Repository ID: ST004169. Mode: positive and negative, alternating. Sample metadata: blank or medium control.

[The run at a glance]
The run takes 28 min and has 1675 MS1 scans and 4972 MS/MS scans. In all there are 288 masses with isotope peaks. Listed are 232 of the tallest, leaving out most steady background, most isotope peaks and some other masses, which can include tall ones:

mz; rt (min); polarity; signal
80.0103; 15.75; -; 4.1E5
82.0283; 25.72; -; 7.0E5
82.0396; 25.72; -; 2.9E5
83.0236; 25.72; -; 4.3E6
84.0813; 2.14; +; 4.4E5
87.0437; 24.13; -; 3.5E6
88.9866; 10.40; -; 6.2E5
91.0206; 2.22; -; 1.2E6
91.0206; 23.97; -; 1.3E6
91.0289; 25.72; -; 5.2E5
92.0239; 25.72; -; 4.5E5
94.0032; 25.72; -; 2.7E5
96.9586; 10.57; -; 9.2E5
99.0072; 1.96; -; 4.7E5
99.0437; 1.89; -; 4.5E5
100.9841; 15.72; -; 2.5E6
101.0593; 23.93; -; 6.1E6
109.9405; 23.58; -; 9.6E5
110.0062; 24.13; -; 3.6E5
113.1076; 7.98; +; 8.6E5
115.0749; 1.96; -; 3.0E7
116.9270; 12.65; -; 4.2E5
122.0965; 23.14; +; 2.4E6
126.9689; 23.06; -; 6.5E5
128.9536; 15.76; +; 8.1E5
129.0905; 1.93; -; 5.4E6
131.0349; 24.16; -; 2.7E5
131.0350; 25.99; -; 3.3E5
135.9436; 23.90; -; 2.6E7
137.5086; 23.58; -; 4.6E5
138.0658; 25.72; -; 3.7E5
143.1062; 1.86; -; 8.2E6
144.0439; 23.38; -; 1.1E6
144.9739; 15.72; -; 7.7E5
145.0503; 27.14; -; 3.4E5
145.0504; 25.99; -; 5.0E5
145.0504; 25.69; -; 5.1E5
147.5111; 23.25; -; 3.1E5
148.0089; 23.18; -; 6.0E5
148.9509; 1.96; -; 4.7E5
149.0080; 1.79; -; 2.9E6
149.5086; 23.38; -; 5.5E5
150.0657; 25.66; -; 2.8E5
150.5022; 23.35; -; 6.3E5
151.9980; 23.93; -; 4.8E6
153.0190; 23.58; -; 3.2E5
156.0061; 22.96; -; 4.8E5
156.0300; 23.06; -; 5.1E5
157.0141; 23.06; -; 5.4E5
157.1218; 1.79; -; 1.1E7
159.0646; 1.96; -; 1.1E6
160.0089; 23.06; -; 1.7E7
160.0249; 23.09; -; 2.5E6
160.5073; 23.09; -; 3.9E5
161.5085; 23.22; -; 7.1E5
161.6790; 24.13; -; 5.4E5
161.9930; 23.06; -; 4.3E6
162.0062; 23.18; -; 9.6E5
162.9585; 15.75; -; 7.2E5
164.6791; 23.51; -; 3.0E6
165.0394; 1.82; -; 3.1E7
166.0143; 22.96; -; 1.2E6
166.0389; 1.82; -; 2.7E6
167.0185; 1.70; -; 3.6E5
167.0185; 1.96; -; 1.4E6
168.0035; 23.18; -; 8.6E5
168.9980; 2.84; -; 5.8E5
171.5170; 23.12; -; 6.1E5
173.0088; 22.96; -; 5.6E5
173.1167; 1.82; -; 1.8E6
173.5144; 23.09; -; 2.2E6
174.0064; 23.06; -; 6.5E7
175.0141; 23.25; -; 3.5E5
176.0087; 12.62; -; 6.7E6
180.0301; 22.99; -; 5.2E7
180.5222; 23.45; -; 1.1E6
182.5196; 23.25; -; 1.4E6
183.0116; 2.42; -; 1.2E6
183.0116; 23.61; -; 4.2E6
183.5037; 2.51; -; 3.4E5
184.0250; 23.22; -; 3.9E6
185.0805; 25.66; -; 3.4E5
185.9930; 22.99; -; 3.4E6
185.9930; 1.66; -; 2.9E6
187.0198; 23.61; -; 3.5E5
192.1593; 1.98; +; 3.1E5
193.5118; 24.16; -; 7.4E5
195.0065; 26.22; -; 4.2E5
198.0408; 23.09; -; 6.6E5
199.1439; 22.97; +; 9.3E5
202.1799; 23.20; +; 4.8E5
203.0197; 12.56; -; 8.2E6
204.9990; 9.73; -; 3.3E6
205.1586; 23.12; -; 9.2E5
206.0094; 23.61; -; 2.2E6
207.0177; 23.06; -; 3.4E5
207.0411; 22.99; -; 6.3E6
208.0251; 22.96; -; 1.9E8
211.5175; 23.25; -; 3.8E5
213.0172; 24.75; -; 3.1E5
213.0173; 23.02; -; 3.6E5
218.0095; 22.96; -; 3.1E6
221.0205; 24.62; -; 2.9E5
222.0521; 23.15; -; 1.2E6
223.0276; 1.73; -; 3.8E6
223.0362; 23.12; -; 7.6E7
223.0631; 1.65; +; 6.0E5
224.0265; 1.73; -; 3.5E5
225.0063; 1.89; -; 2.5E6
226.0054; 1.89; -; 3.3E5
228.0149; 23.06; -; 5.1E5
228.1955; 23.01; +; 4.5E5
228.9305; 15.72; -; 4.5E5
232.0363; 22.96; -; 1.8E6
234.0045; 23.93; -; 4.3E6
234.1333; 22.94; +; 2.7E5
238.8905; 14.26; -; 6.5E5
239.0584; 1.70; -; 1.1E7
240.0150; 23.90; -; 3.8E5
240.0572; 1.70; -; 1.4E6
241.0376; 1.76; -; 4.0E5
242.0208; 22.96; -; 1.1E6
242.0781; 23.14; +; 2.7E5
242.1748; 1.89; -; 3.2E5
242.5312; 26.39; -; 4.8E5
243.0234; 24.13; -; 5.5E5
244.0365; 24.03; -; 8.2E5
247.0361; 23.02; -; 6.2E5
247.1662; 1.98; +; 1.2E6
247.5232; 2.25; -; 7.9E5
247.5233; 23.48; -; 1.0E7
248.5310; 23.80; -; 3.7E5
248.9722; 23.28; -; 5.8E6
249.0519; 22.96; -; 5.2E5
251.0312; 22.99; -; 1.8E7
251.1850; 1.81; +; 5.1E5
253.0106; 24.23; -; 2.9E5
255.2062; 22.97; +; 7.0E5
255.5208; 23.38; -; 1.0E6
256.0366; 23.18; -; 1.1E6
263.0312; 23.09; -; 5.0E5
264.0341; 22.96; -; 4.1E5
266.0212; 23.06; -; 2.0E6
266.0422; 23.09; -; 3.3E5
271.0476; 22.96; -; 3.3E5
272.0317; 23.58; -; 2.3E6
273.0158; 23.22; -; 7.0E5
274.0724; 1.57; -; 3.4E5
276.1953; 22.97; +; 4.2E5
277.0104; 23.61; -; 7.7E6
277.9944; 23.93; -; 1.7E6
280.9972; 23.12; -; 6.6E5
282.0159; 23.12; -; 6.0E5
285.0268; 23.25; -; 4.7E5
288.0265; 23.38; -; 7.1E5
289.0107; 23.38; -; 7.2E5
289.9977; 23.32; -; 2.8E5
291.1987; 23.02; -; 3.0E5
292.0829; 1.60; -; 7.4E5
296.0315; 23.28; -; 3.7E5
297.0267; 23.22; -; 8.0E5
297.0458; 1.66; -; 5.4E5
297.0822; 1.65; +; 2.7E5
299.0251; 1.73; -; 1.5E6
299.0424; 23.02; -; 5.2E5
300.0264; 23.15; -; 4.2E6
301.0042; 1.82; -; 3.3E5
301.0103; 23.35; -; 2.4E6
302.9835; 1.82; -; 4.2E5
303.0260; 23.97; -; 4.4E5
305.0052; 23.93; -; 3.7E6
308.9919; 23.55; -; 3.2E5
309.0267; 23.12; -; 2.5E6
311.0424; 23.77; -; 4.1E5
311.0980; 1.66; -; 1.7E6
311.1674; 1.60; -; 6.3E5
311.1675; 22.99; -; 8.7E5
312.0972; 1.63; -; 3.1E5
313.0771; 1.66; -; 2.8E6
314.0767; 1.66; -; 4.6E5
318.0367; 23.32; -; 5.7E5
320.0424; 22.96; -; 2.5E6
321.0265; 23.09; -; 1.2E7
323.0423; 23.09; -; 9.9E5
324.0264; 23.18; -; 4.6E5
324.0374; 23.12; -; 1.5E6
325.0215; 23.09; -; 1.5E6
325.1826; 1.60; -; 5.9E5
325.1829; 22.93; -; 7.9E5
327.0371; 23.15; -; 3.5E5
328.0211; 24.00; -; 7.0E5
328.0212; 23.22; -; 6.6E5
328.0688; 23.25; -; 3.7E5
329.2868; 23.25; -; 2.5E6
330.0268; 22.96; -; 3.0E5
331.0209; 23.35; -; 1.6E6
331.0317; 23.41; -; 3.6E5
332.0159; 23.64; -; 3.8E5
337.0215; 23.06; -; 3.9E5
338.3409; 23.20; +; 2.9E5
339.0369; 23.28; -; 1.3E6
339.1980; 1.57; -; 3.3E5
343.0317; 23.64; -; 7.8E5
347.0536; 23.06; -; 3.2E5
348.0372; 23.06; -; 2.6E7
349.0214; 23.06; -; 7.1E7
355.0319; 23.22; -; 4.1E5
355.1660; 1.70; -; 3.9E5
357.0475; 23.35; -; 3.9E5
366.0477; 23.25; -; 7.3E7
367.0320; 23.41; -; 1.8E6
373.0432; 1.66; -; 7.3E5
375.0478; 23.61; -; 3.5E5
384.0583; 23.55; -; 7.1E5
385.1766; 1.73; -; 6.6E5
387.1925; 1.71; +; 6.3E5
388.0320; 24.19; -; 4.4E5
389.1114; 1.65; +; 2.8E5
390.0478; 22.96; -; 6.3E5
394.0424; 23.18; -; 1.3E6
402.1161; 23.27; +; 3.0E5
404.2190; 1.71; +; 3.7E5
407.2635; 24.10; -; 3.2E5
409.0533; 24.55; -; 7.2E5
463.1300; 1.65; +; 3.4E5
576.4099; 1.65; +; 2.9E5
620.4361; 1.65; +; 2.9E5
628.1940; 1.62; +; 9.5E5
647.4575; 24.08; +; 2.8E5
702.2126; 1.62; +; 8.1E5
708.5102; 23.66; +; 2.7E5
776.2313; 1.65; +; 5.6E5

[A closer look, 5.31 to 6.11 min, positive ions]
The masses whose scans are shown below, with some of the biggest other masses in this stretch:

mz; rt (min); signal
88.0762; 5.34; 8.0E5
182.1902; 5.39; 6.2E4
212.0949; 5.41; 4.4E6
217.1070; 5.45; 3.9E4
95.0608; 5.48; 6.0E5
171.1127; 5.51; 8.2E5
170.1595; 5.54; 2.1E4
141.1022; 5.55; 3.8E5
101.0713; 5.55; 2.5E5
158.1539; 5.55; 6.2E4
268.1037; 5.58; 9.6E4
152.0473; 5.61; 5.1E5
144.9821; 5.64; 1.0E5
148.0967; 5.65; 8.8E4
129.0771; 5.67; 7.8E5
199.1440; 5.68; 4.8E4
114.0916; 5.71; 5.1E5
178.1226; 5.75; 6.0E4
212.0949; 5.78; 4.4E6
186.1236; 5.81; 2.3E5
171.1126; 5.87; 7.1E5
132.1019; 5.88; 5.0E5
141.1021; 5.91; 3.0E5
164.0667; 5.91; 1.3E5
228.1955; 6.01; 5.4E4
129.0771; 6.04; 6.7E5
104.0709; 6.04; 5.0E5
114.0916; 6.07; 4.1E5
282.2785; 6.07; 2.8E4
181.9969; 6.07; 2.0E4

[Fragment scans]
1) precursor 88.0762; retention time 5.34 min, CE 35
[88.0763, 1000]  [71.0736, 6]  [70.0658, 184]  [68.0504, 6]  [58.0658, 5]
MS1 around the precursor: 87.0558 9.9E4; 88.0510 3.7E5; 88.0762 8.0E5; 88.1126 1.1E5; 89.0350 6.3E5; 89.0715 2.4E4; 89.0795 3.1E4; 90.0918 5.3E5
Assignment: Ion C4H10NO+, likely [M+H]+ of C4H9NO; structure open. (p = 0.97).
Fragment ions:
m/z 88.0763 C4H10NO+ precursor
m/z 70.0658 C4H8N+ loss of H2O

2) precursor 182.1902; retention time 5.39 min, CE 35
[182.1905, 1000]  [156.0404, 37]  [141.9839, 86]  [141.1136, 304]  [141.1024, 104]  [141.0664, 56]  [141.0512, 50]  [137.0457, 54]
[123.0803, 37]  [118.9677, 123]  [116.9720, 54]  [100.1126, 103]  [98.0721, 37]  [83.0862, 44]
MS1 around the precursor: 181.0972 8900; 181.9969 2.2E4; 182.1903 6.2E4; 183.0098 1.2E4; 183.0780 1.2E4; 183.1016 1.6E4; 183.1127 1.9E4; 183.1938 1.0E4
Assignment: Ion formula probably C12H24N+.

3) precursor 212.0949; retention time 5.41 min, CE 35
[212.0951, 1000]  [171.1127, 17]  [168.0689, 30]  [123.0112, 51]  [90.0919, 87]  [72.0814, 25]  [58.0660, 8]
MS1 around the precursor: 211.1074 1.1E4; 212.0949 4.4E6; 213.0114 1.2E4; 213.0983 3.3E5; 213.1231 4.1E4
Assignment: Composition C7H18NO4S+; not identified further. (p = 1.00). Class: Organic sulfonic acids and derivatives.
Fragment ions:
m/z 212.0951 C7H18NO4S+ precursor
m/z 168.0689 C5H14NO3S+ loss of C2H4O
m/z 123.0112 C3H7O3S+ loss of C4H11NO
m/z 90.0919 C4H12NO+
m/z 72.0814 C4H10N+
m/z 58.0660 C3H8N+

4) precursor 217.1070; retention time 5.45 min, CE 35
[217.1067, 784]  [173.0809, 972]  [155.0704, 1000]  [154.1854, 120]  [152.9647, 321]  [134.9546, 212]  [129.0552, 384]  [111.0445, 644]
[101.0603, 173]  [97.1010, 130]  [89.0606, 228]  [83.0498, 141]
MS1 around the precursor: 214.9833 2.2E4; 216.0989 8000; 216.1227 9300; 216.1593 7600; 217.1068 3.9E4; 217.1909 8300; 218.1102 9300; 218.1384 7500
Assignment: [M+H]+ of C10H16O5; best candidate, uncertain: Lactone G (AA-DEG), O=C1CCCCC(=O)OCCOCCO1. (p = 0.60).
Fragment ions:
m/z 217.1067 C10H17O5+ precursor
m/z 173.0809 C8H13O4+ loss of C2H4O
m/z 155.0704 C8H11O3+ loss of C2H6O2
m/z 129.0552 C6H9O3+ loss of C4H8O2
m/z 111.0445 C6H7O2+
m/z 101.0603 C5H9O2+
m/z 97.1010 C7H13+
m/z 89.0606 C4H9O2+
m/z 83.0498 C5H7O+
Structure candidates for C10H16O5 [M+H]+, most likely first:
60% Lactone G (AA-DEG), O=C1CCCCC(=O)OCCOCCO1
40% none of these

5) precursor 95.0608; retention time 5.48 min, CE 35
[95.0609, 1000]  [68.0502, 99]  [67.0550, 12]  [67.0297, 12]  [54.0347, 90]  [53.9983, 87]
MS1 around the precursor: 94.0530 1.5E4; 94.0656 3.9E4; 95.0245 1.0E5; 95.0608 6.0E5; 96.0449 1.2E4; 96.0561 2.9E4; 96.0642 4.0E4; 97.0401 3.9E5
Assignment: Composition C5H7N2+; not identified further. (p = 0.93).
Fragment ions:
m/z 95.0609 C5H7N2+ precursor
m/z 68.0502 C4H6N+ loss of HCN
m/z 67.0297 C3H3N2+ loss of C2H4
m/z 54.0347 C3H4N+ loss of C2H3N

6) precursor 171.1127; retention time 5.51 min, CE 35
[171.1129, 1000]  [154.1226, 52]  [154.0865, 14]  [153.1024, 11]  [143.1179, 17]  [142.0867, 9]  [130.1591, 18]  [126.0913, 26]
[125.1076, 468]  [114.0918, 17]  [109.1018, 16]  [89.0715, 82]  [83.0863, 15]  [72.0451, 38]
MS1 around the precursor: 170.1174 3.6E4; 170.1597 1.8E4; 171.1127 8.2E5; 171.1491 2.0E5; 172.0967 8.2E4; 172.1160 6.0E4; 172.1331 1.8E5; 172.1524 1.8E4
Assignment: Composition C8H15N2O2+; not identified further. (p = 0.99).
Fragment ions:
m/z 171.1129 C8H15N2O2+ precursor
m/z 126.0913 C7H12NO+ loss of CH3NO
m/z 125.1076 C7H13N2+ loss of CH2O2
m/z 89.0715 C3H9N2O+ loss of C5H6O
m/z 72.0451 C3H6NO+ loss of C5H9NO

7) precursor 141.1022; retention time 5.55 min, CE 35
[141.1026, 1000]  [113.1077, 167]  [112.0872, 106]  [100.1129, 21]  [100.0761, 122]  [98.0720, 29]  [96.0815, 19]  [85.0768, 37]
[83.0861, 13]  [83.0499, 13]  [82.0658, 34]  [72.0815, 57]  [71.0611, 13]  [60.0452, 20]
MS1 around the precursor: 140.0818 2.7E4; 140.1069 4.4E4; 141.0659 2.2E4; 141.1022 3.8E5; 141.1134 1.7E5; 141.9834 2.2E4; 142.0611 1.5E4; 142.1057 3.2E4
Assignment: Composition C7H13N2O+; not identified further. (p = 0.99).
Fragment ions:
m/z 141.1026 C7H13N2O+ precursor
m/z 113.1077 C6H13N2+ loss of CO
m/z 100.0761 C5H10NO+ loss of C2H3N
m/z 96.0815 C6H10N+ loss of CH3NO
m/z 85.0768 C4H9N2+ loss of C3H4O
m/z 83.0861 C6H11+ loss of CH2N2O
m/z 83.0499 C5H7O+ loss of C2H6N2
m/z 82.0658 C5H8N+ loss of C2H5NO
m/z 72.0815 C4H10N+ loss of C3H3NO
m/z 71.0611 C3H7N2+ loss of C4H6O
m/z 60.0452 C2H6NO+ loss of C5H7N

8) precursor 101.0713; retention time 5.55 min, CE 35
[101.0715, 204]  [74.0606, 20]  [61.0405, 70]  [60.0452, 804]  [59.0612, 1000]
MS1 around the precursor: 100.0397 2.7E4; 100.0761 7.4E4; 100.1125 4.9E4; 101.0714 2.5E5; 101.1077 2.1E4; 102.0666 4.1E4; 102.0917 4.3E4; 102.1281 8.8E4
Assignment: Composition C4H9N2O+; not identified further. (p = 1.00).
Fragment ions:
m/z 101.0715 C4H9N2O+ precursor
m/z 60.0452 C2H6NO+ loss of C2H3N
m/z 59.0612 C2H7N2+ loss of C2H2O

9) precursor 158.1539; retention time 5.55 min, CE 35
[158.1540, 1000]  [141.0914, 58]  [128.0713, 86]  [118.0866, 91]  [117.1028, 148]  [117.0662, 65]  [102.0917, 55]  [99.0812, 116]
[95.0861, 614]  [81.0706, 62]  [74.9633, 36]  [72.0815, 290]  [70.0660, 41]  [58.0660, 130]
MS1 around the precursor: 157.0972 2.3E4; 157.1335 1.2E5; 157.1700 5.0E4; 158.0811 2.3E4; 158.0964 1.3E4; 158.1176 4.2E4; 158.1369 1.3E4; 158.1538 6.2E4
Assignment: Ion C9H20NO+, likely [M+H]+ of C9H19NO; structure open. (p = 0.71) The spectrum may be mixed.
Fragment ions:
m/z 158.1540 C9H20NO+ precursor
m/z 102.0917 C5H12NO+ loss of C4H8
m/z 99.0812 C6H11O+ loss of C3H9N
m/z 95.0861 C7H11+
m/z 81.0706 C6H9+
m/z 72.0815 C4H10N+ loss of C5H10O
m/z 70.0660 C4H8N+ loss of C5H12O
m/z 58.0660 C3H8N+

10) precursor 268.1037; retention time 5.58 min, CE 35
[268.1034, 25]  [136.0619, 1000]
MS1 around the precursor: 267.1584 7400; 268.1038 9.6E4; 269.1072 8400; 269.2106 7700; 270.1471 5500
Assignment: Formula candidates: C9H18NO8+, score 0.72. Precursor loses C5H8O4 to 136.0619.

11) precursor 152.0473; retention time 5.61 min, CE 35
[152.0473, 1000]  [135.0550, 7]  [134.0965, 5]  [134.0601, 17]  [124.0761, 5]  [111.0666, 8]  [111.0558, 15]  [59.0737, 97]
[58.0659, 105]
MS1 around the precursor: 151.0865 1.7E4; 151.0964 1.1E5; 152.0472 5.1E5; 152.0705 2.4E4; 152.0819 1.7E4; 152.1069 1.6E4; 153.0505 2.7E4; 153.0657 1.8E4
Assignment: Formula candidates: C4H11NO3P+, score 0.33; C5H11ClNO2+, score 0.14. Small ions: 58.0659 C3H8N+.

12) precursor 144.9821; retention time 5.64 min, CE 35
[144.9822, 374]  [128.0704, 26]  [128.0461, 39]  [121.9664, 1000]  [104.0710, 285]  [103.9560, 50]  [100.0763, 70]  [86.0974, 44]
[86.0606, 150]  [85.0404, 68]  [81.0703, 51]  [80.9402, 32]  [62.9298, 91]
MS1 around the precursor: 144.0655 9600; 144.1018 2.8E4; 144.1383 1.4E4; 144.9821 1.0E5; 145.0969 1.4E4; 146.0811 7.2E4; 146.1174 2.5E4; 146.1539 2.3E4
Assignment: Reads as inorganic or metal-containing ion. A better scan would help confirm this. (p = 0.77)

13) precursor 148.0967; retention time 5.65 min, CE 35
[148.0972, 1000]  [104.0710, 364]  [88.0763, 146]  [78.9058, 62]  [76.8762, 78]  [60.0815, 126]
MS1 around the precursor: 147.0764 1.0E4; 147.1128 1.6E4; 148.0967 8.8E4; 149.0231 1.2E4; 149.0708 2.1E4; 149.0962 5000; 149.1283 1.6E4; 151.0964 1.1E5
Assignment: Formula candidates: C6H14NO3+, score 0.20. Precursor loses C2H4O2 to 88.0763. Small ions: 104.0710 C4H10NO2+, 88.0763 C4H10NO+, 60.0815 C3H10N+.

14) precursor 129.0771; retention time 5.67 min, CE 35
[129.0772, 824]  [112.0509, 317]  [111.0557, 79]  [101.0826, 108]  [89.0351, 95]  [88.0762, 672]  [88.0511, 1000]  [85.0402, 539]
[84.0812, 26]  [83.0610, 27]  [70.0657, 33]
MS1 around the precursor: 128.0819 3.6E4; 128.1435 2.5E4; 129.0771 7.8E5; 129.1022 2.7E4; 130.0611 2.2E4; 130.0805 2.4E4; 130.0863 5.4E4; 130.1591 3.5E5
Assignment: Composition C4H9N4O+; not identified further. (p = 0.96). Class: Carboxylic acids and derivatives.
Fragment ions:
m/z 129.0772 C4H9N4O+ precursor
m/z 112.0509 C4H6N3O+ loss of NH3
m/z 85.0402 C3H5N2O+ loss of CH4N2

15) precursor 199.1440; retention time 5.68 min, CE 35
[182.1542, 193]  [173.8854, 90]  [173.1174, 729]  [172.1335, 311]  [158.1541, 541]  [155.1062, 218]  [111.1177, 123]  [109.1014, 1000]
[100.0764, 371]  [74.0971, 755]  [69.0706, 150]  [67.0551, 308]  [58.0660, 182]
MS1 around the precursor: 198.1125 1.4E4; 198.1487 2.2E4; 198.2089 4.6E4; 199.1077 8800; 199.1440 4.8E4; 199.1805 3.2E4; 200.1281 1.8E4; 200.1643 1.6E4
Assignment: Composition C10H19N2O2+; not identified further. (p = 0.96).
Fragment ions:
m/z 172.1335 C9H18NO2+ loss of HCN
m/z 111.1177 C8H15+ loss of C2H4N2O2
m/z 109.1014 C8H13+ loss of C2H6N2O2
m/z 100.0764 C5H10NO+ loss of C5H9NO
m/z 74.0971 C4H12N+
m/z 69.0706 C5H9+
m/z 67.0551 C5H7+
m/z 58.0660 C3H8N+

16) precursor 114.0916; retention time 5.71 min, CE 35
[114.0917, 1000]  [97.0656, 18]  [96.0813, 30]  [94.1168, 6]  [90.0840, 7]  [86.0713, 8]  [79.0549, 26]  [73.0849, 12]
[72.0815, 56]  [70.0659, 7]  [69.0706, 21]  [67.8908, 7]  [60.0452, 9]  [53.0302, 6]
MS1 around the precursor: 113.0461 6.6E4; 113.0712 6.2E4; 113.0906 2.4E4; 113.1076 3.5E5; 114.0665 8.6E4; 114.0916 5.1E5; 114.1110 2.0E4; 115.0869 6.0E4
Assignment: Composition C6H12NO+; not identified further. (p = 1.00).
Fragment ions:
m/z 114.0917 C6H12NO+ precursor
m/z 97.0656 C6H9O+ loss of NH3
m/z 96.0813 C6H10N+ loss of H2O
m/z 79.0549 C6H7+ loss of H2O + NH3
m/z 72.0815 C4H10N+ loss of C2H2O
m/z 70.0659 C4H8N+ loss of C2H4O
m/z 69.0706 C5H9+ loss of CH3NO
m/z 60.0452 C2H6NO+ loss of C4H6

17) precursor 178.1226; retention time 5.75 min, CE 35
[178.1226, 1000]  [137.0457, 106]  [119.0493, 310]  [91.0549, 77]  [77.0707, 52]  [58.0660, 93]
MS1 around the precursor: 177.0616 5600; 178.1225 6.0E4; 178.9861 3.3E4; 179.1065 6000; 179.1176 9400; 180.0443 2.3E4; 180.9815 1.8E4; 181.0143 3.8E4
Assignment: Composition C11H16NO+; not identified further. (p = 1.00).
Fragment ions:
m/z 178.1226 C11H16NO+ precursor
m/z 119.0493 C8H7O+ loss of C3H9N
m/z 91.0549 C7H7+ loss of C4H9NO
m/z 58.0660 C3H8N+

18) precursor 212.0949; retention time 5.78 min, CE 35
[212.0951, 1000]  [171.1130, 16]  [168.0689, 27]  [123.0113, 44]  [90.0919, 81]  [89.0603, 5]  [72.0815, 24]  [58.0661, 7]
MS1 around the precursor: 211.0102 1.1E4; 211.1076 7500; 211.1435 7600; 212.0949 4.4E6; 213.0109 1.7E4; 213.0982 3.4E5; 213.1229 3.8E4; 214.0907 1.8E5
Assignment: Composition C7H18NO4S+; not identified further. (p = 1.00).
Fragment ions:
m/z 212.0951 C7H18NO4S+ precursor
m/z 168.0689 C5H14NO3S+ loss of C2H4O
m/z 123.0113 C3H7O3S+ loss of C4H11NO
m/z 90.0919 C4H12NO+
m/z 89.0603 C4H9O2+
m/z 72.0815 C4H10N+
m/z 58.0661 C3H8N+

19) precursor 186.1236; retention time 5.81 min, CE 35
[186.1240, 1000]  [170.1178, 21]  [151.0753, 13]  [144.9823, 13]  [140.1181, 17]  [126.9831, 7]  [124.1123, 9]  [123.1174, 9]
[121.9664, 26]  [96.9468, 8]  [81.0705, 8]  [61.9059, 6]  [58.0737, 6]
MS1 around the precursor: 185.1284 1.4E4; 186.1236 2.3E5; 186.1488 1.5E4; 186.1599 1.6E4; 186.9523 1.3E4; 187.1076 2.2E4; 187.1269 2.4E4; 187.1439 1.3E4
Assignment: Precursor loses CH2O2 to 140.1181. Small ions: 124.1123 C8H14N+, 81.0705 C6H9+.

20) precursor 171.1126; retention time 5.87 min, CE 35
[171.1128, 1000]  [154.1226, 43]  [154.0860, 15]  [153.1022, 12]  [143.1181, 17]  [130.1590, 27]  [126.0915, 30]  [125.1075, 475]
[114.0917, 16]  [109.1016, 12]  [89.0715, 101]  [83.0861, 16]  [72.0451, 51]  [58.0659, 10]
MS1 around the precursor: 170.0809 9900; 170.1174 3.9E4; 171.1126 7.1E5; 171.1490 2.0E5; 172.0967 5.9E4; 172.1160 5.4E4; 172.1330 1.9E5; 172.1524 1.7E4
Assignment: Composition C8H15N2O2+; not identified further. (p = 0.99).
Fragment ions:
m/z 171.1128 C8H15N2O2+ precursor
m/z 126.0915 C7H12NO+ loss of CH3NO
m/z 125.1075 C7H13N2+ loss of CH2O2
m/z 89.0715 C3H9N2O+ loss of C5H6O
m/z 72.0451 C3H6NO+ loss of C5H9NO

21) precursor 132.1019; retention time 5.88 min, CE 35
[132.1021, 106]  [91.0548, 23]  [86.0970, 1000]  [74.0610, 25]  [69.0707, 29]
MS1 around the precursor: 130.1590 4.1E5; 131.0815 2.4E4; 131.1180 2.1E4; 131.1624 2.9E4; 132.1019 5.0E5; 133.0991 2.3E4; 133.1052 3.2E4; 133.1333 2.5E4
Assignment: Tentatively Isoleucine, CCC(C)C(N)C(=O)O or a related isomer (C6H13NO2, [M+H]+). (p = 0.53).
Fragment ions:
m/z 132.1021 C6H14NO2+ precursor
m/z 86.0970 C5H12N+ loss of CH2O2
Structure candidates for C6H13NO2 [M+H]+, most likely first:
26% Isoleucine, CCC(C)C(N)C(=O)O
9% Leucine, CC(C)CC(N)C(=O)O
3% Norleucine, CCCCC(N)C(=O)O
62% none of these

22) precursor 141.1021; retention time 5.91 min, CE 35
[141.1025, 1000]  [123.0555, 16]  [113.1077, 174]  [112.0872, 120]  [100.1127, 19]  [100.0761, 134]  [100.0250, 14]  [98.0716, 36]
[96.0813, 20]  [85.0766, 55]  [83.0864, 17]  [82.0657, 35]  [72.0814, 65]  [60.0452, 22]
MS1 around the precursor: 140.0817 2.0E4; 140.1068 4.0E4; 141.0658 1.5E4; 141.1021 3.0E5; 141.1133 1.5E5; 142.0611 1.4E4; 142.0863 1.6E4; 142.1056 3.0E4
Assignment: Composition C7H13N2O+; not identified further. (p = 0.99).
Fragment ions:
m/z 141.1025 C7H13N2O+ precursor
m/z 113.1077 C6H13N2+ loss of CO
m/z 100.0761 C5H10NO+ loss of C2H3N
m/z 96.0813 C6H10N+ loss of CH3NO
m/z 85.0766 C4H9N2+ loss of C3H4O
m/z 83.0864 C6H11+ loss of CH2N2O
m/z 82.0657 C5H8N+ loss of C2H5NO
m/z 72.0814 C4H10N+ loss of C3H3NO
m/z 60.0452 C2H6NO+ loss of C5H7N

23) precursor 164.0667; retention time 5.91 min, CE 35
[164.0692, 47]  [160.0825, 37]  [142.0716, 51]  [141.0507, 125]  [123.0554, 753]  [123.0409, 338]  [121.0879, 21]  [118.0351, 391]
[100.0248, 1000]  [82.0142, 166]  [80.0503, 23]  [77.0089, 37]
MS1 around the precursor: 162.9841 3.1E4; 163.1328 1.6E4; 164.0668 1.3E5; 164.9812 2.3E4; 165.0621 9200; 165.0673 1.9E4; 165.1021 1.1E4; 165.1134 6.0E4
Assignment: Probably not a sample metabolite as such: magnesium adduct ion, MgC6H10N3O+. (p = 0.56)

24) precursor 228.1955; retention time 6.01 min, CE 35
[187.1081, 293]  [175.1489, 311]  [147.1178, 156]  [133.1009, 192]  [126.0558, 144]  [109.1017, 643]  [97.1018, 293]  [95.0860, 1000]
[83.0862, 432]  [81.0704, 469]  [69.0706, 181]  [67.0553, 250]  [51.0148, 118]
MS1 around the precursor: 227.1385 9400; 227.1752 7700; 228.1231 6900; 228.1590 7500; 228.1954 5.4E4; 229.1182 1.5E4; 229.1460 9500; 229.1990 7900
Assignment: Composition C13H26NO2+; not identified further. (p = 1.00).
Fragment ions:
m/z 175.1489 C13H19+ loss of 2 H2O + NH3
m/z 147.1178 C11H15+
m/z 133.1009 C10H13+
m/z 109.1017 C8H13+
m/z 97.1018 C7H13+
m/z 95.0860 C7H11+
m/z 83.0862 C6H11+
m/z 81.0704 C6H9+
m/z 69.0706 C5H9+
m/z 67.0553 C5H7+

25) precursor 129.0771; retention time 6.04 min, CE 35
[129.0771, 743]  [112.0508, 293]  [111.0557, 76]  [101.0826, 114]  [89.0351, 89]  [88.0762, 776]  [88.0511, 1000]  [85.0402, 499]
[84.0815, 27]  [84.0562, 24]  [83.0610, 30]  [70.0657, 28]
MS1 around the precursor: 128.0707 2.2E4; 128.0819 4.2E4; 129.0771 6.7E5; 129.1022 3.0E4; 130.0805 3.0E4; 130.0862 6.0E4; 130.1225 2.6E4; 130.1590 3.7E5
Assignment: Composition C4H9N4O+; not identified further. (p = 0.96). Class: Carboxylic acids and derivatives.
Fragment ions:
m/z 129.0771 C4H9N4O+ precursor
m/z 112.0508 C4H6N3O+ loss of NH3
m/z 85.0402 C3H5N2O+ loss of CH4N2

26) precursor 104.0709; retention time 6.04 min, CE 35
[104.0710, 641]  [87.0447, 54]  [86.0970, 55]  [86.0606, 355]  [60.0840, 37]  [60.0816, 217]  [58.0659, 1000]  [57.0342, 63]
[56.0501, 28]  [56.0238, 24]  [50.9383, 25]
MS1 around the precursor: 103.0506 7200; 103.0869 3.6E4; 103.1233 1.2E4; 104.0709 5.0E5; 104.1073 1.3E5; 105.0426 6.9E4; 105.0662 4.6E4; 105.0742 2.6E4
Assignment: Ion C4H10NO2+, likely [M+H]+ of C4H9NO2; structure open. (p = 0.87).
Fragment ions:
m/z 104.0710 C4H10NO2+ precursor
m/z 87.0447 C4H7O2+ loss of NH3
m/z 86.0606 C4H8NO+ loss of H2O
m/z 60.0816 C3H10N+ loss of CO2
m/z 58.0659 C3H8N+ loss of CH2O2
m/z 57.0342 C3H5O+ loss of CH5NO

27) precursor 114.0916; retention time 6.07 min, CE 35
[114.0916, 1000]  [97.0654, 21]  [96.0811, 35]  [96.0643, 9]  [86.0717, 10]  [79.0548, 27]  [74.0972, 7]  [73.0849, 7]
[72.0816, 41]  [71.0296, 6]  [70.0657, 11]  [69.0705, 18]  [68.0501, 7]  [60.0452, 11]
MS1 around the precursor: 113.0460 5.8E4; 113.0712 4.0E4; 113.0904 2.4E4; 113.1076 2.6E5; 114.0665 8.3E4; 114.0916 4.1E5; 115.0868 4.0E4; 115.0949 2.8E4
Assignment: Composition C6H12NO+; not identified further. (p = 1.00).
Fragment ions:
m/z 114.0916 C6H12NO+ precursor
m/z 97.0654 C6H9O+ loss of NH3
m/z 96.0811 C6H10N+ loss of H2O
m/z 79.0548 C6H7+ loss of H2O + NH3
m/z 72.0816 C4H10N+ loss of C2H2O
m/z 70.0657 C4H8N+ loss of C2H4O
m/z 69.0705 C5H9+ loss of CH3NO
m/z 68.0501 C4H6N+ loss of C2H6O
m/z 60.0452 C2H6NO+ loss of C4H6

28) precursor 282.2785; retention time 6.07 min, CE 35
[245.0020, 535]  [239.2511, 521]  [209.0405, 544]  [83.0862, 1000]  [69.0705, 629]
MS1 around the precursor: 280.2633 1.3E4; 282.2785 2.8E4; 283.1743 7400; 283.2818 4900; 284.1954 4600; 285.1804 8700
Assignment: Ion formula probably C18H36NO+. (p = 0.64).
Fragment ions:
m/z 83.0862 C6H11+
m/z 69.0705 C5H9+

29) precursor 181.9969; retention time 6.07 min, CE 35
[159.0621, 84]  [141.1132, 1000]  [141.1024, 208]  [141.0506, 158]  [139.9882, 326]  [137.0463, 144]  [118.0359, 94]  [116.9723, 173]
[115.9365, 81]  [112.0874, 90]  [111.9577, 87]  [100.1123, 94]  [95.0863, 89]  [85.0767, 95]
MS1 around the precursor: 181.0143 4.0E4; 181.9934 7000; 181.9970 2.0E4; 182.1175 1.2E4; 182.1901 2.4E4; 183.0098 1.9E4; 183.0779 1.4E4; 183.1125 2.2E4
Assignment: Probably not a sample metabolite as such: nickel adduct ion, NiC4H9N2ONa+. (p = 0.70) The spectrum may be mixed.

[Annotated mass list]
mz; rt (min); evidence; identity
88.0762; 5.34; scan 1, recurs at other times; probably C4H9NO [M+H]+ (perhaps background, or a peak's tail)
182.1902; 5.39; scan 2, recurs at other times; tentatively C12H24N+ (perhaps background, or a peak's tail)
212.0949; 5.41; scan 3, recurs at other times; C7H18NO4S+ (perhaps background, or a peak's tail)
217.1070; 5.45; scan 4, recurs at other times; tentatively Lactone G (AA-DEG), C10H16O5 [M+H]+, usually a lab contaminant (perhaps background, or a peak's tail)
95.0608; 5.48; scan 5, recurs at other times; C5H7N2+ (perhaps background, or a peak's tail)
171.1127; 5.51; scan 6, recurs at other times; C8H15N2O2+ (perhaps background, or a peak's tail)
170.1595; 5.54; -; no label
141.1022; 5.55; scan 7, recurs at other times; C7H13N2O+ (perhaps background, or a peak's tail)
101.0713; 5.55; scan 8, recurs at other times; C4H9N2O+ (perhaps background, or a peak's tail)
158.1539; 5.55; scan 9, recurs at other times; probably C9H19NO [M+H]+ (the spectrum may be mixed) (perhaps background, or a peak's tail)
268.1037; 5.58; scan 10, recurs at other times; no label (perhaps background, or a peak's tail)
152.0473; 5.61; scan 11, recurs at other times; no label (perhaps background, or a peak's tail)
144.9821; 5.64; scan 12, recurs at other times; probably an inorganic or metal-containing ion (perhaps background, or a peak's tail)
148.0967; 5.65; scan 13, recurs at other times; no label (perhaps background, or a peak's tail)
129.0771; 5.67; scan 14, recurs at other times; C4H9N4O+ (perhaps background, or a peak's tail)
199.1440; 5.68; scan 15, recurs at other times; C10H19N2O2+ (perhaps background, or a peak's tail)
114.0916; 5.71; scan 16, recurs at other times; C6H12NO+ (perhaps background, or a peak's tail)
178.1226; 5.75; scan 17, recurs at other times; C11H16NO+ (perhaps background, or a peak's tail)
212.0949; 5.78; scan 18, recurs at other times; C7H18NO4S+ (perhaps background, or a peak's tail)
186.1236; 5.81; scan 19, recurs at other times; no label (perhaps background, or a peak's tail)
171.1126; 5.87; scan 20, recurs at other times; C8H15N2O2+ (perhaps background, or a peak's tail)
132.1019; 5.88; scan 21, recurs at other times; tentatively Isoleucine or an isomer, C6H13NO2 [M+H]+ (perhaps background, or a peak's tail)
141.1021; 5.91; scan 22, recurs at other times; C7H13N2O+ (perhaps background, or a peak's tail)
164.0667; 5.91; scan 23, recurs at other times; probably a magnesium adduct ion (perhaps background, or a peak's tail)
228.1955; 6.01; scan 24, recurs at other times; C13H26NO2+ (perhaps background, or a peak's tail)
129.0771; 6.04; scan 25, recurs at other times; C4H9N4O+ (perhaps background, or a peak's tail)
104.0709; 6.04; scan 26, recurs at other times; probably C4H9NO2 [M+H]+ (perhaps background, or a peak's tail)
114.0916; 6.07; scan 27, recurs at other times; C6H12NO+ (perhaps background, or a peak's tail)
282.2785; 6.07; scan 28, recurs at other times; tentatively C18H36NO+ (perhaps background, or a peak's tail)
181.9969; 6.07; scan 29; probably a nickel adduct ion